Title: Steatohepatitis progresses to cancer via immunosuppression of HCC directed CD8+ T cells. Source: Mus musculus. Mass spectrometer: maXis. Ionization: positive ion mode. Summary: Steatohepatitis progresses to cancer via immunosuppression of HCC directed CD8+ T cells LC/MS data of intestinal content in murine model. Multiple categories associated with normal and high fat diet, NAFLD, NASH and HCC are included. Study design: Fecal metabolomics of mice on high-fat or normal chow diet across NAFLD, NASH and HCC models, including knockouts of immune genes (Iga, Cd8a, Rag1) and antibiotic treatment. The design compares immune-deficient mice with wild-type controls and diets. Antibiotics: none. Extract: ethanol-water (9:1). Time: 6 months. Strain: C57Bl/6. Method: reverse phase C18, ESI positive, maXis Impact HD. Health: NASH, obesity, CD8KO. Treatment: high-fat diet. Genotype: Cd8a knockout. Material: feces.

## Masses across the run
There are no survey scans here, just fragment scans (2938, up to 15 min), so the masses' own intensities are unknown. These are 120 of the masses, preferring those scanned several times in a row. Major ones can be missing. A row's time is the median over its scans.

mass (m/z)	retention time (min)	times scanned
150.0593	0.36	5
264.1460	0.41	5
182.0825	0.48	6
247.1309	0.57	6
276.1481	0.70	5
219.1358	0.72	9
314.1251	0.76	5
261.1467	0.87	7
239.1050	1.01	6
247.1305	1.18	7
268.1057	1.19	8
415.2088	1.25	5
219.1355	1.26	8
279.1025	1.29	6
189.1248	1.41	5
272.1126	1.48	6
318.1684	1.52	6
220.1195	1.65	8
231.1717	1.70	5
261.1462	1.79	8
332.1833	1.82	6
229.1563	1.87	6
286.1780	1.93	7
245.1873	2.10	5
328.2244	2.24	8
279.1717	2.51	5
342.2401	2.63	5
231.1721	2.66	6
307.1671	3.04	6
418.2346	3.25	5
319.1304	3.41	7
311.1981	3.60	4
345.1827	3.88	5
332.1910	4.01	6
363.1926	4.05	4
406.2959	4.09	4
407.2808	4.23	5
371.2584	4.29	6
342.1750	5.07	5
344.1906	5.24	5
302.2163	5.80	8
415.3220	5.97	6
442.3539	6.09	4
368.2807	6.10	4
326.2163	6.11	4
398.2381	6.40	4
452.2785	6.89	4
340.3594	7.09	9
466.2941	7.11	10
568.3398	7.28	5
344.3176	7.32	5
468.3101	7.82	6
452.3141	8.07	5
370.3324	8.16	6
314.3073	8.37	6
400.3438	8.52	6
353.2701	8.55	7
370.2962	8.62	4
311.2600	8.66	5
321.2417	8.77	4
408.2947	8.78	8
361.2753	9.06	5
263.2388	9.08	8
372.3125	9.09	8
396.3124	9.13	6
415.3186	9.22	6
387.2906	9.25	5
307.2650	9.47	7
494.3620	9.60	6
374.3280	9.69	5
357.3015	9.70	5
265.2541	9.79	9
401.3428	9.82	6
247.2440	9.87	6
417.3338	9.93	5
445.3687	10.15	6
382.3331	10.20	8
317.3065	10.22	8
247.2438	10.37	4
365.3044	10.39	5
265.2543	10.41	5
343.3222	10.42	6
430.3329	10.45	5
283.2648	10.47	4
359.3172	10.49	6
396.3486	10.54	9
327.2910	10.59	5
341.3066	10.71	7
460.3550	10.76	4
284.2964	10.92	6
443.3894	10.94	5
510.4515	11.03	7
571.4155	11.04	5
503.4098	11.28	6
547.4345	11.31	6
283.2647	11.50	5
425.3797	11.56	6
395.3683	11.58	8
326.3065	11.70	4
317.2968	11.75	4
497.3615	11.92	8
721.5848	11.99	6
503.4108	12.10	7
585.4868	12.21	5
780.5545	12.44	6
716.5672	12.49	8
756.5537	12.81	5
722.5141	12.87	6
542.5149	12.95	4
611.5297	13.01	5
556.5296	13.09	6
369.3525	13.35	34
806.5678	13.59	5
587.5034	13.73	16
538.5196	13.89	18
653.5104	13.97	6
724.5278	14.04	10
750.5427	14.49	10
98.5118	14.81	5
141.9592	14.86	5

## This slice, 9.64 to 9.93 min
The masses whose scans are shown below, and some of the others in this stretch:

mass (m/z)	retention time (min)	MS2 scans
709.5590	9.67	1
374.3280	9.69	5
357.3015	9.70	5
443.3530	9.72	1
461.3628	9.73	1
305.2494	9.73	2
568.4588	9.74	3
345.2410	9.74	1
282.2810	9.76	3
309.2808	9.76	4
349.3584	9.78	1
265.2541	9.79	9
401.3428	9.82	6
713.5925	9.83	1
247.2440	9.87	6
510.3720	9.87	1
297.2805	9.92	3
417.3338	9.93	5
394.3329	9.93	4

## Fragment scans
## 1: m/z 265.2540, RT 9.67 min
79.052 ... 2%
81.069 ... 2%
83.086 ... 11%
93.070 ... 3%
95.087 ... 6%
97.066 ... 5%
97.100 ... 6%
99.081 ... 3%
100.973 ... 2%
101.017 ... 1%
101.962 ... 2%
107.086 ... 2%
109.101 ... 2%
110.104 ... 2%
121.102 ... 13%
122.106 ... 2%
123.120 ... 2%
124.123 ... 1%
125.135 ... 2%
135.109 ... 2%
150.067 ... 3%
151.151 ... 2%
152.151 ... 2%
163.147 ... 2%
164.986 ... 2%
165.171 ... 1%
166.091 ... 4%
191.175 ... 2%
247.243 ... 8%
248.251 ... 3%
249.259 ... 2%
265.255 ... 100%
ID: The ion is C18H33O+. Possibly formed in the source. (p = 1.00).
Peaks:
265.255 = C18H33O+ (precursor)
247.243 = C18H31+ (H2O lost)
121.102 = C9H13+
109.101 = C8H13+
107.086 = C8H11+
99.081 = C6H11O+
97.066 = C6H9O+
95.087 = C7H11+
93.070 = C7H9+
83.086 = C6H11+
81.069 = C6H9+

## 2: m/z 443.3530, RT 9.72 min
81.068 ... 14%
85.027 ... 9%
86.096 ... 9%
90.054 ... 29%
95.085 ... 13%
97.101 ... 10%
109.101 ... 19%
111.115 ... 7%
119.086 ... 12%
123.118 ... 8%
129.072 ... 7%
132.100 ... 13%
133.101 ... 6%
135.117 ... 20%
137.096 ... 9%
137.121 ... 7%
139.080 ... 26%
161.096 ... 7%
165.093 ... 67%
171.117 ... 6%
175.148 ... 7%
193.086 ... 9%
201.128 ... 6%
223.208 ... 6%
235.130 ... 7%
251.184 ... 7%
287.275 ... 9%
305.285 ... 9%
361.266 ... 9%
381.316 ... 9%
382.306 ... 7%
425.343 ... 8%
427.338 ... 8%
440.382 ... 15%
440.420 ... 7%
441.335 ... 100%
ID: The ion is C29H47O3+.

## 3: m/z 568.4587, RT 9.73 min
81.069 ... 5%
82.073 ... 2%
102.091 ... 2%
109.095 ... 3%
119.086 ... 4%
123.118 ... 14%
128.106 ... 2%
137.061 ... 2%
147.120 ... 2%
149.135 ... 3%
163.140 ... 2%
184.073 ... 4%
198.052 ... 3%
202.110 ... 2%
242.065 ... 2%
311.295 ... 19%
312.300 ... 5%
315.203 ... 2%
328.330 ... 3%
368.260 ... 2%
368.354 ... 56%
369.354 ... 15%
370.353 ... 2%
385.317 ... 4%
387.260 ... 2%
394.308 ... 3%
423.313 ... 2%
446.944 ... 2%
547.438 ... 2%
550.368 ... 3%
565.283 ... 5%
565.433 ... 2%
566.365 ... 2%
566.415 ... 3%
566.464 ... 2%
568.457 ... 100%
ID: Ion C33H62NO6+, likely [M+H]+ of C33H61NO6; structure open. A better scan would help confirm this. (p = 0.72).
Chance of each structure for C33H61NO6 [M+H]+:
CCCCCCCCCCCCCCCCCC(=O)OCCN1C(C)(C)CC(OC(=O)CCC(=O)O)CC1(C)C (in silico): 15%
other: 85%
Peaks:
568.457 = C33H62NO6+ (precursor)
368.354 = C23H46NO2+
311.295 = C20H39O2+
119.086 = C9H11+

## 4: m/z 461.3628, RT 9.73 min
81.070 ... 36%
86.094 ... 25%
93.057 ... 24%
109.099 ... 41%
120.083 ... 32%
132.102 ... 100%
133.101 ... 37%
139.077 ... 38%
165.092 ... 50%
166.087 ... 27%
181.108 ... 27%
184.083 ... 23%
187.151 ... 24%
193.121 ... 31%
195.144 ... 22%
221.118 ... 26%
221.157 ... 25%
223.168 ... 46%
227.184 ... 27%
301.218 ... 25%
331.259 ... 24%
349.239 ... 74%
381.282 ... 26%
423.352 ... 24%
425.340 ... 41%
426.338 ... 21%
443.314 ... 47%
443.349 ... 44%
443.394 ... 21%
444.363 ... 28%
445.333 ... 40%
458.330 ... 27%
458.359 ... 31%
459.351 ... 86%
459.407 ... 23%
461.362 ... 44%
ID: Mass differences fit 2 H2O to 425.340. By mass alone: 133.101 C10H13+, 81.070 C6H9+. No formula scored well. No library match.

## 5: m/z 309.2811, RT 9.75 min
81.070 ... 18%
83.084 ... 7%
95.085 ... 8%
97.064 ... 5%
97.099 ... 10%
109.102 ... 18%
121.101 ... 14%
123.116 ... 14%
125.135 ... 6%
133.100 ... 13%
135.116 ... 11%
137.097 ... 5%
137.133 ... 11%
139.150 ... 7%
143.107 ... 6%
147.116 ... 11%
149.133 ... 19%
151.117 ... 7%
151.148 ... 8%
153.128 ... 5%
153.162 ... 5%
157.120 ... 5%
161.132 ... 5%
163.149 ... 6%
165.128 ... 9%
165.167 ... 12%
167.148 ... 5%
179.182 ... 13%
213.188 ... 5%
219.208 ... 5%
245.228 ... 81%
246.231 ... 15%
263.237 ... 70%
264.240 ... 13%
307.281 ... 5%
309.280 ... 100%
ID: Ion C20H37O2+, likely [M+H]+ of C20H36O2; structure open. (p = 0.96).
Peaks:
309.280 = C20H37O2+ (precursor)
263.237 = C18H31O+ (C2H6O lost)
245.228 = C18H29+
165.128 = C11H17O+
163.149 = C12H19+
161.132 = C12H17+
153.128 = C10H17O+
151.148 = C11H19+
149.133 = C11H17+
143.107 = C8H15O2+
137.133 = C10H17+
137.097 = C9H13O+
135.116 = C10H15+
121.101 = C9H13+
109.102 = C8H13+
97.064 = C6H9O+
95.085 = C7H11+
81.070 = C6H9+

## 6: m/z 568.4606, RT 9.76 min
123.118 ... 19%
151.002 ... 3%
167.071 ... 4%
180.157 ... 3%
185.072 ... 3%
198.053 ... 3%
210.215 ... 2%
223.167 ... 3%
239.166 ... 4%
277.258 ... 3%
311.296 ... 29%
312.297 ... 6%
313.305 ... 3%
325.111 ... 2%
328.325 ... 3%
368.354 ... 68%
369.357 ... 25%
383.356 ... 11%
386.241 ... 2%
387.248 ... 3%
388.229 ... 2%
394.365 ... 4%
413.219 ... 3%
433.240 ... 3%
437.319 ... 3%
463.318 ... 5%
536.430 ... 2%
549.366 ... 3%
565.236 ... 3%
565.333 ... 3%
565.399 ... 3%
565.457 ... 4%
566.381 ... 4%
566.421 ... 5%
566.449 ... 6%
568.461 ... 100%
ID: Best ion formula, uncertain: C33H62NO6+. A better scan would help confirm this. (p = 0.70).
Chance of each structure for C33H61NO6 [M+H]+:
CCCCCCCCCCCCCCCCCC(=O)OCCN1C(C)(C)CC(OC(=O)CCC(=O)O)CC1(C)C (in silico): 14%
other: 86%
Peaks:
568.461 = C33H62NO6+ (precursor)
383.356 = C24H47O3+
368.354 = C23H46NO2+
311.296 = C20H39O2+
239.166 = C14H23O3+
167.071 = C9H11O3+
123.118 = C9H15+

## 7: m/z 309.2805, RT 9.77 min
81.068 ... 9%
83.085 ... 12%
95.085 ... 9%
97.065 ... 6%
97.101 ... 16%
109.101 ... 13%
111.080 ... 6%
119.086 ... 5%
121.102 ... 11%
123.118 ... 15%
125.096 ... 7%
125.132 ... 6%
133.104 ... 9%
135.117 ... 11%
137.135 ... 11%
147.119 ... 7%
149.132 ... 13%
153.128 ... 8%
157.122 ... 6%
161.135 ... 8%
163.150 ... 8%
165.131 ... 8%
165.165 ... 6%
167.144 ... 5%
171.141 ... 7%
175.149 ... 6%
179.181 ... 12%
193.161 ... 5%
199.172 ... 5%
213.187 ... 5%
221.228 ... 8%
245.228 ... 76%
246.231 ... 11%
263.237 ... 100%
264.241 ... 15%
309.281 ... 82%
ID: Ion C20H37O2+, likely [M+H]+ of C20H36O2; structure open. (p = 0.98). Class: Fatty Acyls.
Peaks:
309.281 = C20H37O2+ (precursor)
263.237 = C18H31O+ (C2H6O lost)
245.228 = C18H29+
221.228 = C16H29+ (C4H8O2 lost)
179.181 = C13H23+
167.144 = C11H19O+
165.165 = C12H21+
157.122 = C9H17O2+
153.128 = C10H17O+
149.132 = C11H17+
135.117 = C10H15+
125.132 = C9H17+
125.096 = C8H13O+
123.118 = C9H15+
121.102 = C9H13+
119.086 = C9H11+
111.080 = C7H11O+
109.101 = C8H13+
97.101 = C7H13+
97.065 = C6H9O+
95.085 = C7H11+
83.085 = C6H11+

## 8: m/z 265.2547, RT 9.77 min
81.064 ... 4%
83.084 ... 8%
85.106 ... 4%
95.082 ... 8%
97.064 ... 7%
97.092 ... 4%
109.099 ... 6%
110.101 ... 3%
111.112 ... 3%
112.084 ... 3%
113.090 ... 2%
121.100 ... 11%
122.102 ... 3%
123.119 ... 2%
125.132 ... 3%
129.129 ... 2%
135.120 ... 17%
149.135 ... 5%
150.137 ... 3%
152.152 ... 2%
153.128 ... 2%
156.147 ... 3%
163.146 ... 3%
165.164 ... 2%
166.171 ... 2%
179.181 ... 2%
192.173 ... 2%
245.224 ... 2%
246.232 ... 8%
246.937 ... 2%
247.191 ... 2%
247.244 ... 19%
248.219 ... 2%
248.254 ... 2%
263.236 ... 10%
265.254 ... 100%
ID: The ion is C18H33O+.

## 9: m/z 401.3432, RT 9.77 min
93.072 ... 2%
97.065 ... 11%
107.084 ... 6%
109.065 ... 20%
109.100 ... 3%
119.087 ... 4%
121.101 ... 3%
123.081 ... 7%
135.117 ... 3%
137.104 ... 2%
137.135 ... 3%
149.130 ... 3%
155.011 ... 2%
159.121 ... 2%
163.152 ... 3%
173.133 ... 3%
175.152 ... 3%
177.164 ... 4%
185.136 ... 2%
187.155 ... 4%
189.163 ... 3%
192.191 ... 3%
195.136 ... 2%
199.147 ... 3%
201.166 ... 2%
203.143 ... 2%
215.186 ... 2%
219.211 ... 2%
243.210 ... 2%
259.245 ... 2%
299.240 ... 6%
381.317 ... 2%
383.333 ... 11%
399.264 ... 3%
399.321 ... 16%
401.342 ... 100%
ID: The ion is C27H45O2+. (p = 0.97). Class: Steroids and steroid derivatives.
Peaks:
401.342 = C27H45O2+ (precursor)
383.333 = C27H43O+ (H2O lost)
299.240 = C21H31O+
243.210 = C18H27+
219.211 = C16H27+
203.143 = C14H19O+
199.147 = C15H19+
189.163 = C14H21+
177.164 = C13H21+
173.133 = C13H17+
135.117 = C10H15+
123.081 = C8H11O+
121.101 = C9H13+
109.065 = C7H9O+
97.065 = C6H9O+

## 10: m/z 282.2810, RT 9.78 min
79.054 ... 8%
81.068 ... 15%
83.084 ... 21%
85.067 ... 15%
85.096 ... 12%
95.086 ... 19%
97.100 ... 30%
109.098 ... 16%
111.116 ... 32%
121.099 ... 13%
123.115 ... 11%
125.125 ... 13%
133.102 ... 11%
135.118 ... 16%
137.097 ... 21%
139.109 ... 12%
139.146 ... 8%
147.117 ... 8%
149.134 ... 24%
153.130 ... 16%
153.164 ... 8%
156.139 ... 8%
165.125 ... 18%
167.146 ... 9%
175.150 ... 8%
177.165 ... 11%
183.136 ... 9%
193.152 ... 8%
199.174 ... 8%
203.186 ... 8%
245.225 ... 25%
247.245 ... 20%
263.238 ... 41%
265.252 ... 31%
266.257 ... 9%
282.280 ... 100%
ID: The ion is C18H36NO+.

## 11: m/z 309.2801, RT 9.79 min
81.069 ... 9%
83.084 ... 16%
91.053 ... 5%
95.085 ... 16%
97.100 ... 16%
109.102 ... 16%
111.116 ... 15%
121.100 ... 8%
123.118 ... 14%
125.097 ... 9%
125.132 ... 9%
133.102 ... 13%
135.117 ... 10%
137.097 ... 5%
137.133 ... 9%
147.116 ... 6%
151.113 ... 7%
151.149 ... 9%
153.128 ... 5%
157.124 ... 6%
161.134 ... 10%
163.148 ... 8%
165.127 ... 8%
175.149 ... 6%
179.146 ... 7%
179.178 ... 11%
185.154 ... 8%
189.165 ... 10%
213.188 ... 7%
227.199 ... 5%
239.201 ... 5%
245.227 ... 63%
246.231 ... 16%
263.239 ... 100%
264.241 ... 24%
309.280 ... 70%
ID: Ion C20H37O2+, likely [M+H]+ of C20H36O2; structure open. (p = 0.97).
Peaks:
309.280 = C20H37O2+ (precursor)
263.239 = C18H31O+ (C2H6O lost)
245.227 = C18H29+
239.201 = C15H27O2+ (C5H10 lost)
185.154 = C11H21O2+
179.178 = C13H23+
165.127 = C11H17O+
163.148 = C12H19+
161.134 = C12H17+
157.124 = C9H17O2+
153.128 = C10H17O+
151.149 = C11H19+
137.133 = C10H17+
137.097 = C9H13O+
135.117 = C10H15+
133.102 = C10H13+
125.132 = C9H17+
125.097 = C8H13O+
123.118 = C9H15+
111.116 = C8H15+
109.102 = C8H13+
97.100 = C7H13+
95.085 = C7H11+

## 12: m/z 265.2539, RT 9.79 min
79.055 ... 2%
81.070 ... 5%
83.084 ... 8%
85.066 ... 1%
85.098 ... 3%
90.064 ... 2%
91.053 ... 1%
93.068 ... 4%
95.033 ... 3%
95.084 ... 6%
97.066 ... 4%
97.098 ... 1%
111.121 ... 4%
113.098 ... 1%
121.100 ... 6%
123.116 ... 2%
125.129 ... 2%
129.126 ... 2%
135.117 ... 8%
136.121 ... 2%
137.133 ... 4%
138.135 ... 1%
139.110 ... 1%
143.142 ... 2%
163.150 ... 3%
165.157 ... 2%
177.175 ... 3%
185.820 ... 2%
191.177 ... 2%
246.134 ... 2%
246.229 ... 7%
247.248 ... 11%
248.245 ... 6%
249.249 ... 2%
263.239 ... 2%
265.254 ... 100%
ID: The ion is C18H33O+.

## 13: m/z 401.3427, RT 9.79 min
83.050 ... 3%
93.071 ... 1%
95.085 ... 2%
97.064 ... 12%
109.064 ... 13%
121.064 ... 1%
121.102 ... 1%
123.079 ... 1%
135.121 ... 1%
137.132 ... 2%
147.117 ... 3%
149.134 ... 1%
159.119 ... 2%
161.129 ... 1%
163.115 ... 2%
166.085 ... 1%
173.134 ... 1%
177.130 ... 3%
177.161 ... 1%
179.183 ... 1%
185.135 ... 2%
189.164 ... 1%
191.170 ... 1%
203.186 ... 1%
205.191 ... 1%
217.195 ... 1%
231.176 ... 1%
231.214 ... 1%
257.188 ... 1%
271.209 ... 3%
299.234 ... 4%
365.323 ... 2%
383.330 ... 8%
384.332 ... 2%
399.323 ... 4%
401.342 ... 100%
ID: The ion is C27H45O2+. A better scan would help confirm this.

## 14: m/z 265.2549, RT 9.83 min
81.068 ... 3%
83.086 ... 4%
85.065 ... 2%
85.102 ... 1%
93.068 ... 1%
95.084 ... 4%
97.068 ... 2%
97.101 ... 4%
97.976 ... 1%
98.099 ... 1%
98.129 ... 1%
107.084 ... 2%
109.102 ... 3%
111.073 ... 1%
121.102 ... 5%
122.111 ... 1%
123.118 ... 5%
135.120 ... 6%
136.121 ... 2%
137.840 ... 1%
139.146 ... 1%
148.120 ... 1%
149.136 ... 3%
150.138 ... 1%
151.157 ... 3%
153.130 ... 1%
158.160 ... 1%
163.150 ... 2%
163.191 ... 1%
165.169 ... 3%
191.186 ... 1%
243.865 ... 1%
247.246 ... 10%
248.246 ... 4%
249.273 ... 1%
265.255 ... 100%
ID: The ion is C18H33O+.

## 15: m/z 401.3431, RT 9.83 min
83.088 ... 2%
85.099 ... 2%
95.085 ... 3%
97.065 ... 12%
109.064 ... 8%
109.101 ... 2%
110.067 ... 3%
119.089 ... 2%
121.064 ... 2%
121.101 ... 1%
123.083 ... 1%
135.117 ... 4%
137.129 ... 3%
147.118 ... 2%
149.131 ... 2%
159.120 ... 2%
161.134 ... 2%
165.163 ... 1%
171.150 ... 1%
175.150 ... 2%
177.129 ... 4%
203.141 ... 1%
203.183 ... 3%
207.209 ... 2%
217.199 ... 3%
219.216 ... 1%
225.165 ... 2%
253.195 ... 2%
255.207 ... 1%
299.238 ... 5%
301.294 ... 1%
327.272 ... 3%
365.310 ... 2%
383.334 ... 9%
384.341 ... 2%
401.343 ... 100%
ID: The ion is C27H45O2+.

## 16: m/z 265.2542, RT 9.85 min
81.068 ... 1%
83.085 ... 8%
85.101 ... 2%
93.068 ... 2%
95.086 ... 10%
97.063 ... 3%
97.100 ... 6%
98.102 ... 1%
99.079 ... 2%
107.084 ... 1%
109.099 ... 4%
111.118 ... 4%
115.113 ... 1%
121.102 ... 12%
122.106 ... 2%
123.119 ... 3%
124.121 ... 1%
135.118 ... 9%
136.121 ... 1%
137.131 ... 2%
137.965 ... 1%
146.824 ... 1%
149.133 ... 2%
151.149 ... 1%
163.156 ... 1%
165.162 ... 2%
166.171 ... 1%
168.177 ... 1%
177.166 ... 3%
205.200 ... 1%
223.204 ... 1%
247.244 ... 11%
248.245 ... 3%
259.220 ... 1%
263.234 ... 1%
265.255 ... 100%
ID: The ion is C18H33O+. (p = 1.00). Class: Fatty Acyls.
Peaks:
265.255 = C18H33O+ (precursor)
247.244 = C18H31+ (H2O lost)
151.149 = C11H19+
149.133 = C11H17+
135.118 = C10H15+
121.102 = C9H13+
111.118 = C8H15+
95.086 = C7H11+
85.101 = C6H13+
83.085 = C6H11+

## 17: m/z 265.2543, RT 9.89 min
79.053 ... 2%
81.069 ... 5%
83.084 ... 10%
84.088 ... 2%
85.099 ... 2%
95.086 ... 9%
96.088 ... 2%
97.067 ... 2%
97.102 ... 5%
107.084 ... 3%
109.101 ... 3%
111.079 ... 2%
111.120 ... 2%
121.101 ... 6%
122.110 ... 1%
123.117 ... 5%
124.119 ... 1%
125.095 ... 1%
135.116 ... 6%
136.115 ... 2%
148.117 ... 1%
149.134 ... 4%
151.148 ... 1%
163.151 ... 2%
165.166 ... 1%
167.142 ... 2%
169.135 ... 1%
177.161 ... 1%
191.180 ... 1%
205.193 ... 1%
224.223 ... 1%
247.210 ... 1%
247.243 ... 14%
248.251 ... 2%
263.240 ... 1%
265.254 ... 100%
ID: The ion is C18H33O+. Possibly formed in the source. (p = 1.00).
Peaks:
265.254 = C18H33O+ (precursor)
247.243 = C18H31+ (H2O lost)
191.180 = C14H23+ (C4H10O lost)
167.142 = C11H19O+ (C7H14 lost)
151.148 = C11H19+
149.134 = C11H17+
125.095 = C8H13O+
123.117 = C9H15+
121.101 = C9H13+
109.101 = C8H13+
97.102 = C7H13+
95.086 = C7H11+
81.069 = C6H9+
79.053 = C6H7+

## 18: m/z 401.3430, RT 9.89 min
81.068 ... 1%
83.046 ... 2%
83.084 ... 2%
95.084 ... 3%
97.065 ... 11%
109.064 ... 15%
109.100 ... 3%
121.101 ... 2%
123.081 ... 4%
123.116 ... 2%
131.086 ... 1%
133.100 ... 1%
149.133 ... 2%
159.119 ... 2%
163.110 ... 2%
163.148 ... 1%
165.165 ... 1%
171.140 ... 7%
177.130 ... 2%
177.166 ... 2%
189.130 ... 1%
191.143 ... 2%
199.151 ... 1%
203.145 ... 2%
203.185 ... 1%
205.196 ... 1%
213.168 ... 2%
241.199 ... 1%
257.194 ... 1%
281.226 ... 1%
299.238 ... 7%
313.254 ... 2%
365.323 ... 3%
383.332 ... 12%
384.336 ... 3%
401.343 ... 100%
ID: Ion C27H45O2+, likely [M+H]+ of C27H44O2; structure open. (p = 0.98).
Chance of each structure for C27H44O2 [M+H]+:
CC(C)CC(O)CC(C)C1CCC2C3CCC4=CC(=O)CCC4(C)C3CCC12C: 33%
CC(C)CCCC(C)C1(O)CCC2C3CCC4=CC(=O)CCC4(C)C3CCC21C: 5%
3-oxocholest-4-en-26-ol, CC(CO)CCCC(C)C1CCC2C3CCC4=CC(=O)CCC4(C)C3CCC12C: 4%
other: 58%
Peaks:
401.343 = C27H45O2+ (precursor)
383.332 = C27H43O+ (H2O lost)
365.323 = C27H41+ (2 H2O lost)
313.254 = C22H33O+ (C5H12O lost)
299.238 = C21H31O+
205.196 = C15H25+
191.143 = C13H19O+
165.165 = C12H21+
163.148 = C12H19+
149.133 = C11H17+
131.086 = C10H11+
123.116 = C9H15+
123.081 = C8H11O+
121.101 = C9H13+
109.064 = C7H9O+
97.065 = C6H9O+

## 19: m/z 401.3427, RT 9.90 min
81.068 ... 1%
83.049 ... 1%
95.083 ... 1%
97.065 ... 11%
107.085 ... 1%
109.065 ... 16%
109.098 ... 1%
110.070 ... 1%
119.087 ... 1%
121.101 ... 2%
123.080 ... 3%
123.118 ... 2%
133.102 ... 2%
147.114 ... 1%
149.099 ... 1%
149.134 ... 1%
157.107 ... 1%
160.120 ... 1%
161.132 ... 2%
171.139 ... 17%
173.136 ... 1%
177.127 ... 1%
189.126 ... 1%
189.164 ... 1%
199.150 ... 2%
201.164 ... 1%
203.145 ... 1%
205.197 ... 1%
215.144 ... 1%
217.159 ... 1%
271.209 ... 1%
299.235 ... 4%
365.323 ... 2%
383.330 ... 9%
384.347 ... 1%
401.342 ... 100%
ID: The ion is C27H45O2+. (p = 0.99). Class: Steroids and steroid derivatives.
Peaks:
401.342 = C27H45O2+ (precursor)
383.330 = C27H43O+ (H2O lost)
365.323 = C27H41+ (2 H2O lost)
217.159 = C15H21O+
215.144 = C15H19O+
205.197 = C15H25+
201.164 = C15H21+
189.164 = C14H21+
177.127 = C12H17O+
171.139 = C10H19O2+
161.132 = C12H17+
149.134 = C11H17+
133.102 = C10H13+
123.118 = C9H15+
123.080 = C8H11O+
121.101 = C9H13+
109.065 = C7H9O+
107.085 = C8H11+
97.065 = C6H9O+
83.049 = C5H7O+

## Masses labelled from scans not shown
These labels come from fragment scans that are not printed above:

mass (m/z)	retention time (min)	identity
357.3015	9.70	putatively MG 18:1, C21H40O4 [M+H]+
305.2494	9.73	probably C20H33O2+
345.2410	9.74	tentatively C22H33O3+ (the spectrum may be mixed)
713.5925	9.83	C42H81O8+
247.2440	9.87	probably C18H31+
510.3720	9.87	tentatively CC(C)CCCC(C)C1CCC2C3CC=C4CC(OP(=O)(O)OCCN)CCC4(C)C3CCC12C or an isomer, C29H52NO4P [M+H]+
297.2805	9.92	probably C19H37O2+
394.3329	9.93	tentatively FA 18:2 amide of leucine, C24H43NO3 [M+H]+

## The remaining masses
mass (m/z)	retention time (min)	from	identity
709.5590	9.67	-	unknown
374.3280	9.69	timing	probably [M+NH4]+ of the molecule that gives 357.3015 (putatively MG 18:1)
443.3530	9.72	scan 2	probably C29H47O3+
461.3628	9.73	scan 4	unknown
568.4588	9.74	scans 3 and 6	probably C33H61NO6 [M+H]+
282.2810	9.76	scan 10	probably C18H36NO+
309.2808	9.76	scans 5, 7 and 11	probably C20H36O2 [M+H]+
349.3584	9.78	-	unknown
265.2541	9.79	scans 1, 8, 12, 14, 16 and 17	C18H33O+
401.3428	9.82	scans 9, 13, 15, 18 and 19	probably C27H44O2 [M+H]+
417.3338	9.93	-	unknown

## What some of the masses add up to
- At 9.70 min, 2 masses probably come from one molecule, putatively MG 18:1 (C21H40O4): 357.3015 [M+H]+ and 374.3280 [M+NH4]+.